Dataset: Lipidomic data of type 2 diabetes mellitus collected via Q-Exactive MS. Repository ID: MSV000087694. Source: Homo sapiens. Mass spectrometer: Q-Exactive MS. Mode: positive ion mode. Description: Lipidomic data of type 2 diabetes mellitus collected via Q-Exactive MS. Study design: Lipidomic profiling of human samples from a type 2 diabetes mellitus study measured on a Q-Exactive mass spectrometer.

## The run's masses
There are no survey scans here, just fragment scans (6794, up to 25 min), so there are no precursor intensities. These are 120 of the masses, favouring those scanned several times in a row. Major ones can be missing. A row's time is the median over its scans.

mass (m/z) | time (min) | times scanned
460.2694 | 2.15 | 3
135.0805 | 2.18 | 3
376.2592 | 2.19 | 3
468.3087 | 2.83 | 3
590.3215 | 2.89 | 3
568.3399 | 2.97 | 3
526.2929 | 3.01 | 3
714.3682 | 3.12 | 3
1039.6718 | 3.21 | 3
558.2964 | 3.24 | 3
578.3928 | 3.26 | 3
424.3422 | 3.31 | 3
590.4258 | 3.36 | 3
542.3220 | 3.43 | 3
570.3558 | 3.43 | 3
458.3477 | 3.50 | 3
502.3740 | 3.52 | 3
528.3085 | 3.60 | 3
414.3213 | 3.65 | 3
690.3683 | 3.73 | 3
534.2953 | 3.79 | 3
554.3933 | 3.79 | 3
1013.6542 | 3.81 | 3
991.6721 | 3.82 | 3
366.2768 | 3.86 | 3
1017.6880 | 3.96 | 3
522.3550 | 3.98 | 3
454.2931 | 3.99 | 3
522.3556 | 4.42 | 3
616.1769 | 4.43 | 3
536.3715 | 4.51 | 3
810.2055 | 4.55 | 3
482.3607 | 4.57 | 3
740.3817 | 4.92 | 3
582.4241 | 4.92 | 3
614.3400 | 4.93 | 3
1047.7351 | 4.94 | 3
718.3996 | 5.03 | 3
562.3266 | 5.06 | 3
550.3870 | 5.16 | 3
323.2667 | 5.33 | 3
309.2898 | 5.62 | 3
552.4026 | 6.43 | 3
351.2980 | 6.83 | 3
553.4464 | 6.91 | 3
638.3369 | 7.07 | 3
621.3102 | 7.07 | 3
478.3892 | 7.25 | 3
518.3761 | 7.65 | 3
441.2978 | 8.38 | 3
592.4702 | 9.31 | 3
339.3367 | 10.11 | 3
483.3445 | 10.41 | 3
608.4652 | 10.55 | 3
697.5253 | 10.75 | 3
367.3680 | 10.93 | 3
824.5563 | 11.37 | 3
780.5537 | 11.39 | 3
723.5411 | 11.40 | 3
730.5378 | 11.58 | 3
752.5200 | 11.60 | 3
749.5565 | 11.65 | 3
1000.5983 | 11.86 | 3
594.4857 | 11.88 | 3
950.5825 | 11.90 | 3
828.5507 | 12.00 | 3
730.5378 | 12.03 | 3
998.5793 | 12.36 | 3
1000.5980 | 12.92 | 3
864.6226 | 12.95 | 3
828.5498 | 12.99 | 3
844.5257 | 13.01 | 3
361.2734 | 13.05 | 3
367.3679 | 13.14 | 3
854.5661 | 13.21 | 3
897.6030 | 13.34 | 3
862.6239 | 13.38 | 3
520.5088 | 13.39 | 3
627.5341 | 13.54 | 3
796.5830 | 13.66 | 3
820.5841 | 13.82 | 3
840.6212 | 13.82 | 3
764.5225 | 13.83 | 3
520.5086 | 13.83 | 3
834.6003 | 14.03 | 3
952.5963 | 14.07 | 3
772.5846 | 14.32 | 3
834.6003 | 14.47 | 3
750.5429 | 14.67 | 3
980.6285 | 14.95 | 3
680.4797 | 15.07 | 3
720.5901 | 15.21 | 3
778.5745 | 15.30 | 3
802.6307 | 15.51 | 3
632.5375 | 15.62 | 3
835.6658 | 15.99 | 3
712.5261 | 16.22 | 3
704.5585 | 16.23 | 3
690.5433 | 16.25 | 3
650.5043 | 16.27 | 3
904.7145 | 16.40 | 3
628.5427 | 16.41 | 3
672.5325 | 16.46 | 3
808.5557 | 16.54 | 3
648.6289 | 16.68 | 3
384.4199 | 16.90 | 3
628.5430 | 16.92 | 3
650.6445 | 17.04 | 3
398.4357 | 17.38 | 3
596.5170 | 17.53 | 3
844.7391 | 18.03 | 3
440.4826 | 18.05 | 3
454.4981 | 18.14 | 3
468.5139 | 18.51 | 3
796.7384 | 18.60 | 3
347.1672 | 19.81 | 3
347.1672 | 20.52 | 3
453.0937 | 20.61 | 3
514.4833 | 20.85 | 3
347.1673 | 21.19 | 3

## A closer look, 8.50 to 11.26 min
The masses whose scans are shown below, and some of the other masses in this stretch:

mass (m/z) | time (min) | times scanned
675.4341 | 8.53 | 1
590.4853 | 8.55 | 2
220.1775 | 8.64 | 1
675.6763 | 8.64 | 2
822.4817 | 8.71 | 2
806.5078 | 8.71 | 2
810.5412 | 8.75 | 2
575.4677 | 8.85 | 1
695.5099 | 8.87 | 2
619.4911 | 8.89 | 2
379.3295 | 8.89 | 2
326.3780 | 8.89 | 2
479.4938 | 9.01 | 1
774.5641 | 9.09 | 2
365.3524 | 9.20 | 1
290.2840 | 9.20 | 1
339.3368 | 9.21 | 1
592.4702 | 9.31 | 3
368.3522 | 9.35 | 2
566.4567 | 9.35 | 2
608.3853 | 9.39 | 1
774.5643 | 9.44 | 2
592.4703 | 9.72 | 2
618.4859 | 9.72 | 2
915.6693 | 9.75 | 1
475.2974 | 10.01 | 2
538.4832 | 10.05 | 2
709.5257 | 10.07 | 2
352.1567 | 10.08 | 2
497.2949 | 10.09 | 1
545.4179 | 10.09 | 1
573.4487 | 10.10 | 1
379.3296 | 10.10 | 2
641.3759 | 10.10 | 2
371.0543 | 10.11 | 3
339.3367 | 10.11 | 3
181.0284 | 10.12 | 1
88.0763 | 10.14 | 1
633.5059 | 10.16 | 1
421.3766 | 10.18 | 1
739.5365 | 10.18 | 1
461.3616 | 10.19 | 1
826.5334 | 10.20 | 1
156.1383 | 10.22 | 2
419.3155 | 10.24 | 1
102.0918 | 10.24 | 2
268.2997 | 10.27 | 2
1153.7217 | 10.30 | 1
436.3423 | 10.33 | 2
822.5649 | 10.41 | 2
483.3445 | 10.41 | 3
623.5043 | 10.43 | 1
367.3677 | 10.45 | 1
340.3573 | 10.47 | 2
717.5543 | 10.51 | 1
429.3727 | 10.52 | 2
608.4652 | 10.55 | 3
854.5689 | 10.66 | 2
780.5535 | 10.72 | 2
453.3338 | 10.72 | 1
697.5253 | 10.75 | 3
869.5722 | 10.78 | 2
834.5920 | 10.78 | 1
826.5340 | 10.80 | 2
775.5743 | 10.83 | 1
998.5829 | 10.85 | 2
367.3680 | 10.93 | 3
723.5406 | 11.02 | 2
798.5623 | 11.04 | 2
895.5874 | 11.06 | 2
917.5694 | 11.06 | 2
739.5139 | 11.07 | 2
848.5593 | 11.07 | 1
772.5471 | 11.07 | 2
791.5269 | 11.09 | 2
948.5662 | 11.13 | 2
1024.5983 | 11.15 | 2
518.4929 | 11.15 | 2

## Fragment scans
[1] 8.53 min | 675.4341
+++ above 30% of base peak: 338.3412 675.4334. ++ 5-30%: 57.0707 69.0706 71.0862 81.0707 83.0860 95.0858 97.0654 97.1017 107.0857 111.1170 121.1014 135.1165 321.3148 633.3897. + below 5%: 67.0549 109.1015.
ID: Mass differences fit C3H6 to 633.3897. Low-mass fragments fit 121.1014 C9H13+, 111.1170 C8H15+, 107.0857 C8H11+, 97.1017 C7H13+, 97.0654 C6H9O+, 95.0858 C7H11+, 83.0860 C6H11+, 71.0862 C5H11+, 69.0706 C5H9+. No formula scored well. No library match.

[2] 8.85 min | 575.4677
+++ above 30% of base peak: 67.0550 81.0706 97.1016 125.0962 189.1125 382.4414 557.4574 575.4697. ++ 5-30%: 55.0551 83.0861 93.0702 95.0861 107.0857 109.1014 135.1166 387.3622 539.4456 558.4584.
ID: Tentative composition C36H63O5+.
Annotated peaks: 55.0551 = C4H7+ | 67.0550 = C5H7+ | 81.0706 = C6H9+ | 83.0861 = C6H11+ | 93.0702 = C7H9+ | 95.0861 = C7H11+ | 97.1016 = C7H13+ | 107.0857 = C8H11+ | 109.1014 = C8H13+ | 125.0962 = C8H13O+ | 135.1166 = C10H15+ | 189.1125 = C9H17O4+ | 387.3622 = C27H47O+ | 557.4574 = C36H61O4+ | 575.4697 = C36H63O5+ precursor

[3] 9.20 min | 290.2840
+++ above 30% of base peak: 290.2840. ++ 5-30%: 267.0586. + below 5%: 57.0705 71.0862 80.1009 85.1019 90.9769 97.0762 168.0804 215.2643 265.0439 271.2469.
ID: Low-mass fragments fit 85.1019 C6H13+, 71.0862 C5H11+, 57.0705 C4H9+. No formula scored well. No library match.

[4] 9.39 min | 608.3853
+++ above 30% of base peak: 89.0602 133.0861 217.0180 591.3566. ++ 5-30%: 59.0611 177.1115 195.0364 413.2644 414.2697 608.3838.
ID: Composition C26H58NO14+; not identified further. Likely class: Organooxygen compounds.
Annotated peaks: 89.0602 = C4H9O2+ | 133.0861 = C6H13O3+ | 608.3838 = C26H58NO14+ precursor

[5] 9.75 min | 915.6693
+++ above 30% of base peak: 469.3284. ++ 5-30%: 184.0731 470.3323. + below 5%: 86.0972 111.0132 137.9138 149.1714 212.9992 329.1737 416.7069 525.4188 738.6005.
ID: Tentative composition C56H92NaO8+.

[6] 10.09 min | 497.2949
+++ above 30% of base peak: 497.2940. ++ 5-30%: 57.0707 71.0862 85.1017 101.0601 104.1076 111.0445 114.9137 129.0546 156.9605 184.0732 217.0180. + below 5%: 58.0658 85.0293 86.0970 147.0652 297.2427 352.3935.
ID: Low-mass fragments fit 129.0546 C6H9O3+, 111.0445 C6H7O2+, 104.1076 C5H14NO+, 101.0601 C5H9O2+, 86.0970 C5H12N+, 85.1017 C6H13+, 71.0862 C5H11+, 58.0658 C3H8N+. Possible markers: 104.1076 (choline). No formula scored well. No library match.

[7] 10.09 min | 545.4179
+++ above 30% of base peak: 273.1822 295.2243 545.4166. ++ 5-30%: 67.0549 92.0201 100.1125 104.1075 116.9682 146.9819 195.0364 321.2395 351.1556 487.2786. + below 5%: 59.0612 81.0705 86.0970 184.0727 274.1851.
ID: Low-mass fragments fit 104.1075 C5H14NO+, 100.1125 C6H14N+, 67.0549 C5H7+. Possible markers: 104.1075 (choline). No formula scored well. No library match.

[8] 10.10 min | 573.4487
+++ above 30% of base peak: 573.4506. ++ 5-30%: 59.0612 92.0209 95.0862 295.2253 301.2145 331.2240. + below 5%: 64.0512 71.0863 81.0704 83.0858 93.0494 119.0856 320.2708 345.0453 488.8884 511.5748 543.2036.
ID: Tentative composition C34H62NaO5+.
Annotated peaks: 71.0863 = C5H11+ | 81.0704 = C6H9+ | 83.0858 = C6H11+ | 95.0862 = C7H11+ | 119.0856 = C9H11+ | 295.2253 = C16H32NaO3+ | 301.2145 = C18H30NaO2+ | 573.4506 = C34H62NaO5+ precursor

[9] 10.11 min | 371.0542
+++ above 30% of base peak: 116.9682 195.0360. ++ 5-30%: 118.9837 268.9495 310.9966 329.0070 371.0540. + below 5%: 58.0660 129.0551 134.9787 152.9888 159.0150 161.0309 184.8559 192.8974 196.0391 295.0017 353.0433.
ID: Reads as metal adduct ion.

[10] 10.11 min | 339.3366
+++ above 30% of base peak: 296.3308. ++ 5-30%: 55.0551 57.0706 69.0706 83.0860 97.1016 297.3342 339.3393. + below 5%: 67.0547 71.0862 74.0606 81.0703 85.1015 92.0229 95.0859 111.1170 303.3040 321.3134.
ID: Composition C21H43N2O+; not identified further.

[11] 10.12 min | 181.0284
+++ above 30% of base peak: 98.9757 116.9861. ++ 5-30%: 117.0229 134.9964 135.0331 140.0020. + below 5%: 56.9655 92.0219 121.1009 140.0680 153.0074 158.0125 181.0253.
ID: Reads as inorganic or metal-containing ion.

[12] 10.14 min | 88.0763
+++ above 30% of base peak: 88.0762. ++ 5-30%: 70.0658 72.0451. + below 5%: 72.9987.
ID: C4H10NO+; most likely C4H9NO as [M+H]+. No structure assigned.
Annotated peaks: 70.0658 = C4H8N+ | 72.0451 = C3H6NO+ | 88.0762 = C4H10NO+ precursor

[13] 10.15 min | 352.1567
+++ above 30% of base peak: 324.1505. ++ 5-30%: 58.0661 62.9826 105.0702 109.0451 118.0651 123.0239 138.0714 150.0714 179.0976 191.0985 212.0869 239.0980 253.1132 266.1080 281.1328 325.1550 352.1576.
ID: Low-mass fragments fit 118.0651 C8H8N+, 105.0702 C8H9+. No formula scored well. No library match.

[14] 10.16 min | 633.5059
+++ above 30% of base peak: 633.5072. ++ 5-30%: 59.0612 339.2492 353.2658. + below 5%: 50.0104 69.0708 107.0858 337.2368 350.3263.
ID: Composition C37H70NaO6+; not identified further. Another ion of the same compound would help confirm this.

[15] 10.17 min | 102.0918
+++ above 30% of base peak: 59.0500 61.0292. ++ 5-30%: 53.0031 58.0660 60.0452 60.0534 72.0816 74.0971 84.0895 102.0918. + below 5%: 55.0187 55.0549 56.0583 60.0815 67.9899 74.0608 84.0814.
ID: Tentative composition C5H12NO+. Possibly formed in the source.
Annotated peaks: 58.0660 = C3H8N+ | 59.0500 = C3H7O+ | 60.0452 = C2H6NO+ | 60.0815 = C3H10N+ | 72.0816 = C4H10N+ | 74.0971 = C4H12N+ | 84.0814 = C5H10N+ | 102.0918 = C5H12NO+ precursor

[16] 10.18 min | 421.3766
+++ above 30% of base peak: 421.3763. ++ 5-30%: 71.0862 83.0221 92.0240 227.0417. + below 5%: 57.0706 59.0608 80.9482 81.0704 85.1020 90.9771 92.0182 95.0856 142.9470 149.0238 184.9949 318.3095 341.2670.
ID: Low-mass fragments fit 95.0856 C7H11+, 85.1020 C6H13+, 81.0704 C6H9+, 71.0862 C5H11+, 59.0608 C2H7N2+, 57.0706 C4H9+. No formula scored well. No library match.

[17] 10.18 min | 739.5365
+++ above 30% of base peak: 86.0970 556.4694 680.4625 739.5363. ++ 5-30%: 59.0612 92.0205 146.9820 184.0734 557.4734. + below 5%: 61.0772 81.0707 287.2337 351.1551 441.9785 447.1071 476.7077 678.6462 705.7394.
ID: Composition C39H77N2NaO7P+; not identified further.

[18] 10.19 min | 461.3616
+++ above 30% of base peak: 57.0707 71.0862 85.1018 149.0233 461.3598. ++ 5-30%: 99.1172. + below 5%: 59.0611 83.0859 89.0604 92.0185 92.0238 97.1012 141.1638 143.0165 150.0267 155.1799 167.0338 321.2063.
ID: Tentatively CC(C)CCCCCCCCOC(=O)c1ccccc1C(=O)OCCCCCCCC(C)C or a related isomer (C29H48O4, [M+H]+). Likely class: Benzene and substituted derivatives.
Annotated peaks: 57.0707 = C4H9+ | 71.0862 = C5H11+ | 85.1018 = C6H13+ | 99.1172 = C7H15+ | 141.1638 = C10H21+ | 149.0233 = C8H5O3+ | 167.0338 = C8H7O4+ | 461.3598 = C29H49O4+ precursor
Chance of each structure for C29H48O4 [M+H]+: 16% CC(C)CCCCCCCCOC(=O)c1ccccc1C(=O)OCCCCCCCC(C)C | 8% 1-O-decyl 2-O-undecyl benzene-1,2-dicarboxylate, CCCCCCCCCCCOC(=O)c1ccccc1C(=O)OCCCCCCCCCC | 5% CC(C)CCCCCCCCCCOC(=O)c1ccccc1C(=O)OCCCCCC(C)C | 4% 1-O-decyl 2-O-(9-methyldecyl) benzene-1,2-dicarboxylate, CCCCCCCCCCOC(=O)c1ccccc1C(=O)OCCCCCCCCC(C)C | 3% 2-O-(8-methylnonyl) 1-O-undecyl benzene-1,2-dicarboxylate, CCCCCCCCCCCOC(=O)c1ccccc1C(=O)OCCCCCCCC(C)C | 64% not listed

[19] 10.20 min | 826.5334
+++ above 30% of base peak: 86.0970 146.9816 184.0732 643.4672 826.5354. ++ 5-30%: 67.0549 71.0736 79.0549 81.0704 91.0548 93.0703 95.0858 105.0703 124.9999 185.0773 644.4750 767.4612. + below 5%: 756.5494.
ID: Tentative composition C46H78NNaO8P+. Likely class: Glycerophospholipids.
Annotated peaks: 67.0549 = C5H7+ | 79.0549 = C6H7+ | 81.0704 = C6H9+ | 86.0970 = C5H12N+ | 91.0548 = C7H7+ | 93.0703 = C7H9+ | 95.0858 = C7H11+ | 105.0703 = C8H9+ | 146.9816 = C2H5NaO4P+ | 826.5354 = C46H78NNaO8P+ precursor

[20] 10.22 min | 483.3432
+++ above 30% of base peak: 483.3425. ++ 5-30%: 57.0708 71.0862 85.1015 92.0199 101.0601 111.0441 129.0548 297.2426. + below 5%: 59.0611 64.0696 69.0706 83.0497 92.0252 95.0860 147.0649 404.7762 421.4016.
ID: Low-mass fragments fit 129.0548 C6H9O3+, 111.0441 C6H7O2+, 101.0601 C5H9O2+, 95.0860 C7H11+, 85.1015 C6H13+, 83.0497 C5H7O+, 71.0862 C5H11+, 69.0706 C5H9+. No formula scored well. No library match.

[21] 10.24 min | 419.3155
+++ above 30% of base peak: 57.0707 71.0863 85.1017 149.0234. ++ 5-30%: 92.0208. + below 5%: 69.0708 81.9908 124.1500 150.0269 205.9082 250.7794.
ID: C26H43O4+; most likely C26H42O4 as [M+H]+. No structure assigned.
Annotated peaks: 57.0707 = C4H9+ | 71.0863 = C5H11+ | 85.1017 = C6H13+ | 149.0234 = C8H5O3+

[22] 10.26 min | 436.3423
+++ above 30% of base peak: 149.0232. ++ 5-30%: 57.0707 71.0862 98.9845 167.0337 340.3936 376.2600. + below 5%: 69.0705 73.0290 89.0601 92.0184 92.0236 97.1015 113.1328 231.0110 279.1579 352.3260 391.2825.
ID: C26H46NO4+; most likely C26H42O4 as [M+NH4]+. No structure assigned.
Annotated peaks: 57.0707 = C4H9+ | 69.0705 = C5H9+ | 71.0862 = C5H11+ | 149.0232 = C8H5O3+ | 167.0337 = C8H7O4+
Chance of each structure for C26H42O4 [M+NH4]+: 11% Dinonyl phthalate, CCCCCCCCCOC(=O)c1ccccc1C(=O)OCCCCCCCCC | 5% Octyl decyl phthalate, CCCCCCCCCCOC(=O)c1ccccc1C(=O)OCCCCCCCC | 4% 1-O-heptyl 2-O-undecyl benzene-1,2-dicarboxylate, CCCCCCCCCCCOC(=O)c1ccccc1C(=O)OCCCCCCC | 3% bis(2-ethylheptyl) benzene-1,2-dicarboxylate, CCCCCC(CC)COC(=O)c1ccccc1C(=O)OCC(CC)CCCCC | 77% not listed

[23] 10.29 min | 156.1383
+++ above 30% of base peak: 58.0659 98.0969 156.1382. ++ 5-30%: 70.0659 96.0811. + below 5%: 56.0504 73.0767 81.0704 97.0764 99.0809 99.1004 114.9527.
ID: [M+H]+ of C9H17NO; best candidate, uncertain: Triacetonamine, CC1(C)CC(=O)CC(C)(C)N1.
Annotated peaks: 58.0659 = C3H8N+ | 70.0659 = C4H8N+ | 96.0811 = C6H10N+ | 98.0969 = C6H12N+ | 99.0809 = C6H11O+ | 156.1382 = C9H18NO+ precursor
Chance of each structure for C9H17NO [M+H]+: 66% Triacetonamine, CC1(C)CC(=O)CC(C)(C)N1 | 34% not listed

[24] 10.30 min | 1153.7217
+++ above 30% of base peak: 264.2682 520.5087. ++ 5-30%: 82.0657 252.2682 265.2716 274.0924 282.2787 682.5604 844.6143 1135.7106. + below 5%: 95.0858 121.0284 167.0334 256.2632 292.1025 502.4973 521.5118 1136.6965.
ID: Composition C57H105N2O21+; not identified further.

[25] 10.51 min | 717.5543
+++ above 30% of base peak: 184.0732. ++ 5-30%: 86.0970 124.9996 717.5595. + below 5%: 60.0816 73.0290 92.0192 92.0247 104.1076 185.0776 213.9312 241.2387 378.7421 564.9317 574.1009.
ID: Tentative composition C39H78N2O7P+.
Annotated peaks: 86.0970 = C5H12N+ | 124.9996 = C2H6O4P+ | 184.0732 = C5H15NO4P+ | 717.5595 = C39H78N2O7P+ precursor

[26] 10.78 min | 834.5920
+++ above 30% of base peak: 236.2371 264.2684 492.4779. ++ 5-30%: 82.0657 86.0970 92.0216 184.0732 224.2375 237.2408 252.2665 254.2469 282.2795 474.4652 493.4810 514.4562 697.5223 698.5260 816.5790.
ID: C44H84NO13+; most likely C44H83NO13 as [M+H]+. No structure assigned. Likely class: Sphingolipids.
Annotated peaks: 82.0657 = C5H8N+ | 86.0970 = C5H12N+ | 224.2375 = C15H30N+ | 236.2371 = C16H30N+ | 264.2684 = C18H34N+ | 282.2795 = C18H36NO+ | 492.4779 = C32H62NO2+

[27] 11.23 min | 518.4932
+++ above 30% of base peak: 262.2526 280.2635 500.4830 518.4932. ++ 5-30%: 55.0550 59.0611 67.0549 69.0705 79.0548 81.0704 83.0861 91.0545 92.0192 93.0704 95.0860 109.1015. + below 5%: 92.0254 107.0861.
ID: C34H64NO2+; most likely C34H65NO3 as [M+H-H2O]+. No structure assigned.
Annotated peaks: 55.0550 = C4H7+ | 67.0549 = C5H7+ | 69.0705 = C5H9+ | 79.0548 = C6H7+ | 81.0704 = C6H9+ | 83.0861 = C6H11+ | 91.0545 = C7H7+ | 93.0704 = C7H9+ | 95.0860 = C7H11+ | 107.0861 = C8H11+ | 109.1015 = C8H13+ | 280.2635 = C18H34NO+ | 500.4830 = C34H62NO+ | 518.4932 = C34H64NO2+ precursor

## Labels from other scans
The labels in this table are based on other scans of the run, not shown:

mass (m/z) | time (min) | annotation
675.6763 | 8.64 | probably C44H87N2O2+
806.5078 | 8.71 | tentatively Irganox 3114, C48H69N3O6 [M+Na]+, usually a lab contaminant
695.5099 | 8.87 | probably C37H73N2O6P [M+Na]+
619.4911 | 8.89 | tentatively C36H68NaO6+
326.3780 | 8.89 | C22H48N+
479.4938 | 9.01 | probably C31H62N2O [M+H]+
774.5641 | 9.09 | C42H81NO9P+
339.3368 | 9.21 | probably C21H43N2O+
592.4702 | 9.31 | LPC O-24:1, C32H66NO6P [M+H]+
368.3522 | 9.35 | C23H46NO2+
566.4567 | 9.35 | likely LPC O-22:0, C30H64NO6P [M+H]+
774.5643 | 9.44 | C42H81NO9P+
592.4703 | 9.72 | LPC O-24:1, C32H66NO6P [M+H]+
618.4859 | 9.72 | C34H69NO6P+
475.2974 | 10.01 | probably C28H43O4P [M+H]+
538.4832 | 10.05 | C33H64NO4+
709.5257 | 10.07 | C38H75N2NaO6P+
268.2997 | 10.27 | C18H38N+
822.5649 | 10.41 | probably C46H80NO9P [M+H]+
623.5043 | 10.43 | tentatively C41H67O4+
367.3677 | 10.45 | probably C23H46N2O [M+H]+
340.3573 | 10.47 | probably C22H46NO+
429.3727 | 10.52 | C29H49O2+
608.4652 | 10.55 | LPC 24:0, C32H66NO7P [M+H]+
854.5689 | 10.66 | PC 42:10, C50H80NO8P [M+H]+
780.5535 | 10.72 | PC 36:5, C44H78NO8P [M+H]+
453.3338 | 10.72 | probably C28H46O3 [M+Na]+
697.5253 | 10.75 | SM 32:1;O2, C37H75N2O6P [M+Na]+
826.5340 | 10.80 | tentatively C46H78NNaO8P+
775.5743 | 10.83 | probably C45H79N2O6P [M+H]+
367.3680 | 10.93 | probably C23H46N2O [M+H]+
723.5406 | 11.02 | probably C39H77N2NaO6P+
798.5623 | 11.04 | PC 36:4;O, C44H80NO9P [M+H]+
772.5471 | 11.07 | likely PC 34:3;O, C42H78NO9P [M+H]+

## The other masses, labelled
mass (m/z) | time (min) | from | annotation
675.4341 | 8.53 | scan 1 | no label
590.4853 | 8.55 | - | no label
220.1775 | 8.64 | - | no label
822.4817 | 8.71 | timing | probably [M+K]+ of the molecule that gives 806.5078 (tentatively Irganox 3114), usually a lab contaminant
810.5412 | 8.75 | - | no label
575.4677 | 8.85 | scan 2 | tentatively C36H63O5+
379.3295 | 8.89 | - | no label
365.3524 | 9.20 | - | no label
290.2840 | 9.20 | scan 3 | no label
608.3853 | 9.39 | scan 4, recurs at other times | C26H58NO14+ (perhaps background, or a peak's tail)
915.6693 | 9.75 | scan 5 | tentatively C56H92NaO8+
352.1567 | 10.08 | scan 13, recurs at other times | no label (perhaps background, or a peak's tail)
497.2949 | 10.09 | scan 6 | no label
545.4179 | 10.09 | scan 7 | no label
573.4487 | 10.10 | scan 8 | tentatively C34H62NaO5+
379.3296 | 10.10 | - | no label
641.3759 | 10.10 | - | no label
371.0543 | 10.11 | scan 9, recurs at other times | probably a metal adduct ion (perhaps background, or a peak's tail)
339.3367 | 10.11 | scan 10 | probably C21H43N2O+
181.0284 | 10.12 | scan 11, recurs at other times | probably an inorganic or metal-containing ion (perhaps background, or a peak's tail)
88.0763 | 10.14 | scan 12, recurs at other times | probably C4H9NO [M+H]+ (perhaps background, or a peak's tail)
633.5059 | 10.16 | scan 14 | probably C37H70NaO6+
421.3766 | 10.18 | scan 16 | no label
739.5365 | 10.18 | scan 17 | probably C39H77N2NaO7P+
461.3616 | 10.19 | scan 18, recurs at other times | tentatively CC(C)CCCCCCCCOC(=O)c1ccccc1C(=O)OCCCCCCCC(C)C or an isomer, C29H48O4 [M+H]+, usually a lab contaminant (perhaps background, or a peak's tail)
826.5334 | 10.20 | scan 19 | tentatively C46H78NNaO8P+
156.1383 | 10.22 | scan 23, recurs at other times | tentatively Triacetonamine, C9H17NO [M+H]+, usually a lab contaminant (perhaps background, or a peak's tail)
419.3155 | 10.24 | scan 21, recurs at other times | probably C26H42O4 [M+H]+ (perhaps background, or a peak's tail)
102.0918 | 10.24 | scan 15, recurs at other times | tentatively C5H12NO+ (perhaps background, or a peak's tail)
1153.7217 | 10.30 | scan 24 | probably C57H105N2O21+
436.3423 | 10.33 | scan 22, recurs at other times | probably C26H42O4 [M+NH4]+ (perhaps background, or a peak's tail)
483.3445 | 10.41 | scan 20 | no label
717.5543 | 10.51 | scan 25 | tentatively C39H78N2O7P+
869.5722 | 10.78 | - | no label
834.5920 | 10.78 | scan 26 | probably C44H83NO13 [M+H]+
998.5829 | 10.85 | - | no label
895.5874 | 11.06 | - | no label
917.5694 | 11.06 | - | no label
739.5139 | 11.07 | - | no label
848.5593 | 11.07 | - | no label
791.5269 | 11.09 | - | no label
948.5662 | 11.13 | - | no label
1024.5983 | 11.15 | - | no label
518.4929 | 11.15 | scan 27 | probably C34H65NO3 [M+H-H2O]+

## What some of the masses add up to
- At 8.71 min, 2 masses probably come from one molecule, tentatively Irganox 3114 (C48H69N3O6), usually a lab contaminant: 806.5078 [M+Na]+ and 822.4817 [M+K]+.